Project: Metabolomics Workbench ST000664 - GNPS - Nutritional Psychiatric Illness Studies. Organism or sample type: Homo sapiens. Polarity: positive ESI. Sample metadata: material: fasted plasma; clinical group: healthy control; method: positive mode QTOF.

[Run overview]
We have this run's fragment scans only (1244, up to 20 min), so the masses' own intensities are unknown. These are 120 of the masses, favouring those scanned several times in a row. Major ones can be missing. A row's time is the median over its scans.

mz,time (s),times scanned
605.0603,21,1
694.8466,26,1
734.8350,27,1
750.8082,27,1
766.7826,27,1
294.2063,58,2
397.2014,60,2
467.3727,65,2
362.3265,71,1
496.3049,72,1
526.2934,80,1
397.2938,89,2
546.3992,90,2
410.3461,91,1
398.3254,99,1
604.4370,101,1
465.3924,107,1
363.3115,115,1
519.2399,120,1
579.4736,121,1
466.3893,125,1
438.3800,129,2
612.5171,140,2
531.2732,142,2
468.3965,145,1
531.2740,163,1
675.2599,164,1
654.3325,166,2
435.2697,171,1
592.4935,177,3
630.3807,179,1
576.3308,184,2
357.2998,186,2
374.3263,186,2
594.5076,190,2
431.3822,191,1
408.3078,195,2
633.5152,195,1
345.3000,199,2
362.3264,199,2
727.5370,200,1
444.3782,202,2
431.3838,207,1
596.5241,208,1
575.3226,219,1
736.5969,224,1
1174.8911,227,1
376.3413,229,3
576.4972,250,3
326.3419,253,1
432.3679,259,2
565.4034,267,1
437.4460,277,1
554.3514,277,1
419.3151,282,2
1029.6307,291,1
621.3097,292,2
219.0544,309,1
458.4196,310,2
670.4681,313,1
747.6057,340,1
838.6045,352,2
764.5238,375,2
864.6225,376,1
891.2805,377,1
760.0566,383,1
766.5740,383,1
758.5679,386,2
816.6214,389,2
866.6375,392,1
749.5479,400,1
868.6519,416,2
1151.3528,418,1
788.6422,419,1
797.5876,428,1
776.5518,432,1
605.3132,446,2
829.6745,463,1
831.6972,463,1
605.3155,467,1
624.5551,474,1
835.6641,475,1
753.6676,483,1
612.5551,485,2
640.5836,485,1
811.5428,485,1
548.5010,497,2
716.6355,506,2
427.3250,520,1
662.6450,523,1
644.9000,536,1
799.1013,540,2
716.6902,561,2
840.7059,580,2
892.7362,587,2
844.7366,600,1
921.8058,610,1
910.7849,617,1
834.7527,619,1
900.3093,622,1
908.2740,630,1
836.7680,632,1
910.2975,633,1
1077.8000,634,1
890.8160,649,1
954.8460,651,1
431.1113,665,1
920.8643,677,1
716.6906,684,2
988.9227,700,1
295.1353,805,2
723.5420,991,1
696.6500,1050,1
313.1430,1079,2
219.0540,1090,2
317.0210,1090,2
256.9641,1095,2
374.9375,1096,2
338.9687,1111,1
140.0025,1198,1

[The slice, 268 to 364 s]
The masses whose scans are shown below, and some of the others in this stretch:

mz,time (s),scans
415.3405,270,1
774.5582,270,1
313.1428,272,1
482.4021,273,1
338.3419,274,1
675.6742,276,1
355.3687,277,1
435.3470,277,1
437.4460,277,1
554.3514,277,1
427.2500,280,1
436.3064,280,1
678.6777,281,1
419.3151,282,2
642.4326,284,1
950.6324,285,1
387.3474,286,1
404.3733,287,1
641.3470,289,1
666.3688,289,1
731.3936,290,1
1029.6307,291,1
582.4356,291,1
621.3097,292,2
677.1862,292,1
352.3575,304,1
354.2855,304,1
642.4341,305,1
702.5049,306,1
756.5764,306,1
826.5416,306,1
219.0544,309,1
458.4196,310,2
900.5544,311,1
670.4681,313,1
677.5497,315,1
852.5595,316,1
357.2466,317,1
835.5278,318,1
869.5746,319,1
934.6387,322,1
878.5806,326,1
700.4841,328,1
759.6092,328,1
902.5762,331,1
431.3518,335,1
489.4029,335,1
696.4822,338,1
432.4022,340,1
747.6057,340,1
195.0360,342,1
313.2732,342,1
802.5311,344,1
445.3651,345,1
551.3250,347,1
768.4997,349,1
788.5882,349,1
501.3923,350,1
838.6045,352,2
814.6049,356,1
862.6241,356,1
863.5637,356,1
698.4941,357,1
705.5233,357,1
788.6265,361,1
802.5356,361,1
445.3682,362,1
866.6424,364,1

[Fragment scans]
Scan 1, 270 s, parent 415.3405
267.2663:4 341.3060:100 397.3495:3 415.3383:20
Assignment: Formula candidates: C24H47O5+, score 0.92. Top candidate: [M+H]+ of C24H46O5.

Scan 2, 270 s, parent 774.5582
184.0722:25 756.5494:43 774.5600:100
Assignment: Ion formula probably C42H81NO9P+. This scan alone may not settle the call.

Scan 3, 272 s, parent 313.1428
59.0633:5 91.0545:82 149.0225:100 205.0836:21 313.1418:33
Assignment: [M+H]+ of C19H20O4; probably Benzyl butyl phthalate, CCCCOC(=O)c1ccccc1C(=O)OCc1ccccc1 or a near isomer. Confidence 0.81. Class: Benzene and substituted derivatives.
Ranked candidates for C19H20O4 [M+H]+:
45% Benzyl butyl phthalate, CCCCOC(=O)c1ccccc1C(=O)OCc1ccccc1
55% something else
Annotated peaks:
m/z 313.1418 C19H21O4+ precursor
m/z 149.0225 C8H5O3+
m/z 91.0545 C7H7+

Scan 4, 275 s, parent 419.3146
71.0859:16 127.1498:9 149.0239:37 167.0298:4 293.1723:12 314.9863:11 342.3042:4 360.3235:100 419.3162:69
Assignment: The ion is C26H43O4+. This scan alone may not settle the call.

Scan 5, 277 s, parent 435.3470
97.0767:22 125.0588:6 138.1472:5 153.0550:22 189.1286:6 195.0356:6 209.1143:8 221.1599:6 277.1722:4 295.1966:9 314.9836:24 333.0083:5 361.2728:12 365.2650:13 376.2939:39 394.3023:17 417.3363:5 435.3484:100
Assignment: Ion formula probably C27H47O4+. This scan alone may not settle the call.

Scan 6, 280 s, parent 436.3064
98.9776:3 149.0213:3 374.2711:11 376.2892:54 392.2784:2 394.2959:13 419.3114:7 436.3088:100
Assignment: Losses from the precursor: C2H2O to 394.2959, C2H4O2 to 376.2892.

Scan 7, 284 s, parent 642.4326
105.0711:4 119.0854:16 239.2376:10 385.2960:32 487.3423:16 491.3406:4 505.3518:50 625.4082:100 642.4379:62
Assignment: Losses from the precursor: NH3 to 625.4082. Small ions: 119.0854 C9H11+. Formula candidates: C38H60NO7+, score 0.38.

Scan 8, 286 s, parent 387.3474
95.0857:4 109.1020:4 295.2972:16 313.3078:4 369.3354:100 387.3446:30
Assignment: Likely the lipid MG 20:0 (C23H46O4, [M+H]+). Confidence 0.88.
Annotated peaks:
m/z 387.3446 C23H47O4+ precursor
m/z 369.3354 C23H45O3+

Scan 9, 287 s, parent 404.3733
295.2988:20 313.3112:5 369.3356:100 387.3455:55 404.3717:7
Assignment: Comes out with scan 8, and together they fit one molecule, C23H46O4, as [M+H]+ there and [M+NH4]+ here. Tentatively the lipid MG 20:0 (C23H46O4, [M+NH4]+). Confidence 0.52.
Annotated peaks:
m/z 404.3717 C23H50NO4+ precursor
m/z 387.3455 C23H47O4+
m/z 369.3356 C23H45O3+
m/z 313.3112 C20H41O2+
m/z 295.2988 C20H39O+

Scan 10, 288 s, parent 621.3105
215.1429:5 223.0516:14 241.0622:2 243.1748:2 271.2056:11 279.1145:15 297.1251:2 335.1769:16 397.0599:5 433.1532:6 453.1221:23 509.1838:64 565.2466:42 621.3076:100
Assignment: Likely formula C33H50O7P2 ([M+H]+, ion C33H51O7P2+). Confidence 0.95. Class: Benzene and substituted derivatives.
Annotated peaks:
m/z 621.3076 C33H51O7P2+ precursor
m/z 565.2466 C29H43O7P2+
m/z 509.1838 C25H35O7P2+
m/z 453.1221 C21H27O7P2+
m/z 433.1532 C19H31O7P2+
m/z 397.0599 C17H19O7P2+
m/z 271.2056 C19H27O+
m/z 215.1429 C15H19O+

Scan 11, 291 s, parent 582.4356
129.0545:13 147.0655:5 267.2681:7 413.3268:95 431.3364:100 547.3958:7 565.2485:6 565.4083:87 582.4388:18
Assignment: Ion formula probably C33H60NO7+. Confidence 0.64.
Annotated peaks:
m/z 582.4388 C33H60NO7+ precursor
m/z 565.4083 C33H57O7+
m/z 431.3364 C24H47O6+
m/z 413.3268 C24H45O5+
m/z 267.2681 C18H35O+
m/z 147.0655 C6H11O4+
m/z 129.0545 C6H9O3+

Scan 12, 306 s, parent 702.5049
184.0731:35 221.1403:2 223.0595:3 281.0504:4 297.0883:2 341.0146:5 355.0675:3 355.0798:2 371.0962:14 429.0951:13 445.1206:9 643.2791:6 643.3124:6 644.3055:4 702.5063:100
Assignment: phosphatidylcholine; PC 30:2; C38H72NO8P; [M+H]+.
Annotated peaks:
m/z 702.5063 C38H73NO8P+ precursor
m/z 297.0883 C14H18O5P+
m/z 223.0595 C11H11O5+
m/z 184.0731 C5H15NO4P+

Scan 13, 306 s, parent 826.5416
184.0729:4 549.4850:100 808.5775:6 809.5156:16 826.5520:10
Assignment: Lipid PI 32:1 (C41H77O13P, [M+NH4]+); chains and positions are not fixed. Confidence 0.99.
Annotated peaks:
m/z 826.5520 C41H81NO13P+ precursor
m/z 809.5156 C41H78O13P+
m/z 549.4850 C35H65O4+

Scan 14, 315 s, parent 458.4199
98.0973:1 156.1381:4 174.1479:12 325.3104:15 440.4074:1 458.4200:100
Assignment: Likely formula C27H55NO4 ([M+H]+, ion C27H56NO4+). Confidence 0.94. Class: Fatty Acyls.
Ranked candidates for C27H55NO4 [M+H]+:
10% CCCCCCCCCCCCCCCCCC(=O)OC(C)CN(CC(C)O)CC(C)O (in silico)
90% something else
Annotated peaks:
m/z 458.4200 C27H56NO4+ precursor
m/z 325.3104 C21H41O2+
m/z 156.1381 C9H18NO+
m/z 98.0973 C6H12N+

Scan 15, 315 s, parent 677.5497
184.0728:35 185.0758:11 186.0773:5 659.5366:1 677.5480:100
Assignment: Likely the lipid SM 32:1;O2 (C37H75N2O6P, [M+H]+). The selected precursor is its M+2 isotope peak. Confidence 0.85.

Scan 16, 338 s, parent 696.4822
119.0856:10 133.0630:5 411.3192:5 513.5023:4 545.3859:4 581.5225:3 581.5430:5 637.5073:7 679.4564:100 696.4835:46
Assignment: C37H71NNaO7S+ fits the precursor's mass; [M+Na]+ of C37H71NO7S. Structure not assigned.
Annotated peaks:
m/z 696.4835 C37H71NNaO7S+ precursor
m/z 679.4564 C37H68NaO7S+
m/z 637.5073 C36H70NaO7+
m/z 133.0630 C7H10NaO+
m/z 119.0856 C9H11+

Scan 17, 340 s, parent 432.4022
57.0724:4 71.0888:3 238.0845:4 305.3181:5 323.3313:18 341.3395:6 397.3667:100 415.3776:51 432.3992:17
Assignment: Tentatively the lipid MG 22:0 (C25H50O4, [M+NH4]+). Confidence 0.66.
Annotated peaks:
m/z 415.3776 C25H51O4+
m/z 397.3667 C25H49O3+
m/z 323.3313 C22H43O+

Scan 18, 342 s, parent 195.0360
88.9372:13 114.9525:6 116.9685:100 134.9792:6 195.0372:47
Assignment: Reads as inorganic or metal-containing ion. Confidence 0.80.

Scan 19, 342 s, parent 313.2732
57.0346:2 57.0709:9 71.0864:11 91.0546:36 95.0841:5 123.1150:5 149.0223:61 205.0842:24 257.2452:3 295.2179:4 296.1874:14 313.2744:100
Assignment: Small ions: 91.0546 C7H7+, 71.0864 C5H11+, 57.0709 C4H9+.

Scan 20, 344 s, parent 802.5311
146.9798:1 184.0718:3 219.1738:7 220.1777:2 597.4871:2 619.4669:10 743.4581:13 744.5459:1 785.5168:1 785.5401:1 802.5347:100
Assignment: Ion formula probably C44H78NNaO8P+. Confidence 0.87. Class: Glycerophospholipids.
Annotated peaks:
m/z 802.5347 C44H78NNaO8P+ precursor
m/z 785.5168 C44H75NaO8P+

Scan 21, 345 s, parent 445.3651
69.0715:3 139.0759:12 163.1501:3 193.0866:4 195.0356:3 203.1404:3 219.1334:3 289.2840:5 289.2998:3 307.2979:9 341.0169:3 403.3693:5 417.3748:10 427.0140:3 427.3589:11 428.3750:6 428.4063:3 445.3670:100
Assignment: Ion formula probably C29H49O3+. This scan alone may not settle the call.

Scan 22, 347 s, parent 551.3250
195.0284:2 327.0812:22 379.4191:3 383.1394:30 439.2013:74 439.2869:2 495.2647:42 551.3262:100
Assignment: [M+H]+ of C34H47O4P; best candidate, uncertain: bis(2,4-ditert-butylphenyl) phenyl phosphate, CC(C)(C)c1ccc(OP(=O)(Oc2ccccc2)Oc2ccc(C(C)(C)C)cc2C(C)(C)C)c(C(C)(C)C)c1. Confidence 0.55. Class: Organic phosphoric acids and derivatives.
Ranked candidates for C34H47O4P [M+H]+:
55% bis(2,4-ditert-butylphenyl) phenyl phosphate, CC(C)(C)c1ccc(OP(=O)(Oc2ccccc2)Oc2ccc(C(C)(C)C)cc2C(C)(C)C)c(C(C)(C)C)c1
45% something else
Annotated peaks:
m/z 551.3262 C34H48O4P+ precursor
m/z 495.2647 C30H40O4P+
m/z 439.2013 C26H32O4P+
m/z 383.1394 C22H24O4P+
m/z 327.0812 C18H16O4P+

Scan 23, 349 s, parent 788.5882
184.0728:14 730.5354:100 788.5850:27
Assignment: Ion formula probably C42H83N3O8P+. Confidence 0.58.
Ranked candidates for C42H82N3O8P [M+H]+:
14% CCCCCCCCCCCCCCCC(=O)OCC(COP(=O)([O-])OCC[N+](C)(C)C)OC(=O)CCCCCCCCCCCCC1(CCCC)N=N1
5% CCCCCCCCCCCCCCCCCC(=O)OCC(COP(=O)([O-])OCC[N+](C)(C)C)OC(=O)CCCCCCCCCCC1(CCCC)N=N1
3% CCCCCCCCCCCCCCCCCC(=O)OCC(COP(=O)([O-])OCC[N+](C)(C)C)OC(=O)CCCCC1(CCCCCCCCCC)N=N1
78% something else
Annotated peaks:
m/z 788.5850 C42H83N3O8P+ precursor
m/z 730.5354 C40H77NO8P+

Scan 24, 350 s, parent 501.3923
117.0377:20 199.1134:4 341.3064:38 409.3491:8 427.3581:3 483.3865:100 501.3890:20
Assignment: Losses from the precursor: H2O to 483.3865. Formula candidates: C32H53O4+, score 0.83. Top candidate: [M+H]+ of C32H52O4. Assuming C32H53O4+: assigned ions: 483.3865 C32H51O3+, 409.3491 C29H45O+, 341.3064 C21H41O3+, 199.1134 C14H15O+.

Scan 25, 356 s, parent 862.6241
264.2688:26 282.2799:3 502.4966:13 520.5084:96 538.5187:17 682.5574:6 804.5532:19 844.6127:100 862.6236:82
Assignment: Tentatively the lipid Hex2Cer 34:1;O2 (C46H87NO13, [M+H]+). Confidence 0.67.
Annotated peaks:
m/z 862.6236 C46H88NO13+ precursor
m/z 844.6127 C46H86NO12+
m/z 804.5532 C42H78NO13+
m/z 538.5187 C34H68NO3+
m/z 520.5084 C34H66NO2+
m/z 502.4966 C34H64NO+
m/z 264.2688 C18H34N+

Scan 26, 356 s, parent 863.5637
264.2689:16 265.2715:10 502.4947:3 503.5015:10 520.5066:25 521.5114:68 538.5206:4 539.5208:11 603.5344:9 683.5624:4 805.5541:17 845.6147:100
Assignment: Ion formula probably C45H84O13P+.

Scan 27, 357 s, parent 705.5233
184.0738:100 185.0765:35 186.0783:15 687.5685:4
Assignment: Tentatively the lipid PC 30:1 (C38H74NO8P, [M+H]+). The selected precursor is its M+1 isotope peak. Confidence 0.63.

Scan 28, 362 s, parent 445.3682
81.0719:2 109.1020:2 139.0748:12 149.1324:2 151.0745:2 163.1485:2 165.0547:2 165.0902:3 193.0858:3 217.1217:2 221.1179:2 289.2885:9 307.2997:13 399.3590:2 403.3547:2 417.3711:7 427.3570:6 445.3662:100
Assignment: The ion is C29H49O3+. Confidence 0.98.
Annotated peaks:
m/z 445.3662 C29H49O3+ precursor
m/z 427.3570 C29H47O2+
m/z 417.3711 C28H49O2+
m/z 307.2997 C21H39O+
m/z 289.2885 C21H37+
m/z 221.1179 C13H17O3+
m/z 217.1217 C14H17O2+
m/z 193.0858 C11H13O3+
m/z 165.0902 C10H13O2+
m/z 165.0547 C9H9O3+
m/z 163.1485 C12H19+
m/z 149.1324 C11H17+
m/z 139.0748 C8H11O2+
m/z 109.1020 C8H13+

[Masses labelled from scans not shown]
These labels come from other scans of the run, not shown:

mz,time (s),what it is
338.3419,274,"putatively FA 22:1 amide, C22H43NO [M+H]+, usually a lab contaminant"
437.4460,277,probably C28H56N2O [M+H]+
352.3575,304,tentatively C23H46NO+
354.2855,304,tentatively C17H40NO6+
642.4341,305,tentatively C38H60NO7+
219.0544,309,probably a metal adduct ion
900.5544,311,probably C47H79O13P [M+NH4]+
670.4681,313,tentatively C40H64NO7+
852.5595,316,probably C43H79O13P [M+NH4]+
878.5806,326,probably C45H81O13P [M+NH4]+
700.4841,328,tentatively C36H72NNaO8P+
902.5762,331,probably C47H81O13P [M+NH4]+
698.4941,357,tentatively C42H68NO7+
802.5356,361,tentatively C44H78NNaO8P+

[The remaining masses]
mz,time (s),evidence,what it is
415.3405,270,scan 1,unlabelled
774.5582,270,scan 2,tentatively C42H81NO9P+
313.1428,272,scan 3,"likely Benzyl butyl phthalate or an isomer, C19H20O4 [M+H]+, usually a lab contaminant"
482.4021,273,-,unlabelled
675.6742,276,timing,"probably [2M+H]+ of the molecule that gives 338.3419 (putatively FA 22:1 amide), usually a lab contaminant"
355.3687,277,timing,"probably [M+NH4]+ of the molecule that gives 338.3419 (putatively FA 22:1 amide), usually a lab contaminant"
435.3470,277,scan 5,tentatively C27H47O4+
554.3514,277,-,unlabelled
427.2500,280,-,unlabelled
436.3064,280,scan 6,unlabelled
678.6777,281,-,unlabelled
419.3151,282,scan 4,probably C26H43O4+
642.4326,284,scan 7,unlabelled
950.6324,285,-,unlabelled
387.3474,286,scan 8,"likely MG 20:0, C23H46O4 [M+H]+"
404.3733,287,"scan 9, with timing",probably [M+NH4]+ of the molecule that gives 387.3474 (likely MG 20:0)
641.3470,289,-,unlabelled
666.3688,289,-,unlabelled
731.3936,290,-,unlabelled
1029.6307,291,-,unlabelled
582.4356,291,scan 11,tentatively C33H60NO7+
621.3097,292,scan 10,probably C33H50O7P2 [M+H]+
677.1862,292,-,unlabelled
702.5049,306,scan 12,"PC 30:2, C38H72NO8P [M+H]+"
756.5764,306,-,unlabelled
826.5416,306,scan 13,"PI 32:1, C41H77O13P [M+NH4]+"
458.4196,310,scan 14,probably C27H55NO4 [M+H]+
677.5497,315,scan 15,perhaps an isotope peak of C37H76N2O6P+
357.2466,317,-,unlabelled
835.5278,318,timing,probably [M+H]+ of the molecule that gives 852.5595 (C43H79O13P)
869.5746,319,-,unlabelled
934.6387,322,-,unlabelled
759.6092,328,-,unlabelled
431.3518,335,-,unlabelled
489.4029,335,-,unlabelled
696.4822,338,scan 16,probably C37H71NO7S [M+Na]+
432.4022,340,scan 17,"tentatively MG 22:0, C25H50O4 [M+NH4]+"
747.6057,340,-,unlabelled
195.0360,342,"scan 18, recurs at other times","probably an inorganic or metal-containing ion (perhaps background, or a peak's tail)"
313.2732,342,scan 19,unlabelled
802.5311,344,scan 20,tentatively C44H78NNaO8P+
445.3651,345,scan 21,tentatively C29H49O3+
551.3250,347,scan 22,"tentatively bis(2,4-ditert-butylphenyl) phenyl phosphate, C34H47O4P [M+H]+, usually a lab contaminant"
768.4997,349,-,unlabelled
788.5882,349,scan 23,tentatively C42H83N3O8P+
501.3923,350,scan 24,unlabelled
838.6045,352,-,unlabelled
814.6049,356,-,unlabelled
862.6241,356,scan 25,"tentatively Hex2Cer 34:1;O2, C46H87NO13 [M+H]+"
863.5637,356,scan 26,tentatively C45H84O13P+
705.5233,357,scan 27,perhaps an isotope peak of C38H75NO8P+
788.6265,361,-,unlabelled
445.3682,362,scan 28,C29H49O3+
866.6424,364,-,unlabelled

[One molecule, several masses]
- At 274 s, 3 masses probably come from one molecule, putatively FA 22:1 amide (C22H43NO), usually a lab contaminant: 338.3419 [M+H]+, 355.3687 [M+NH4]+ and 675.6742 [2M+H]+.
- At 286 s, 2 masses probably come from one molecule, likely MG 20:0 (C23H46O4): 387.3474 [M+H]+ and 404.3733 [M+NH4]+.
- At 316 s, 2 masses probably come from one molecule, C43H79O13P: 852.5595 [M+NH4]+ and 835.5278 [M+H]+.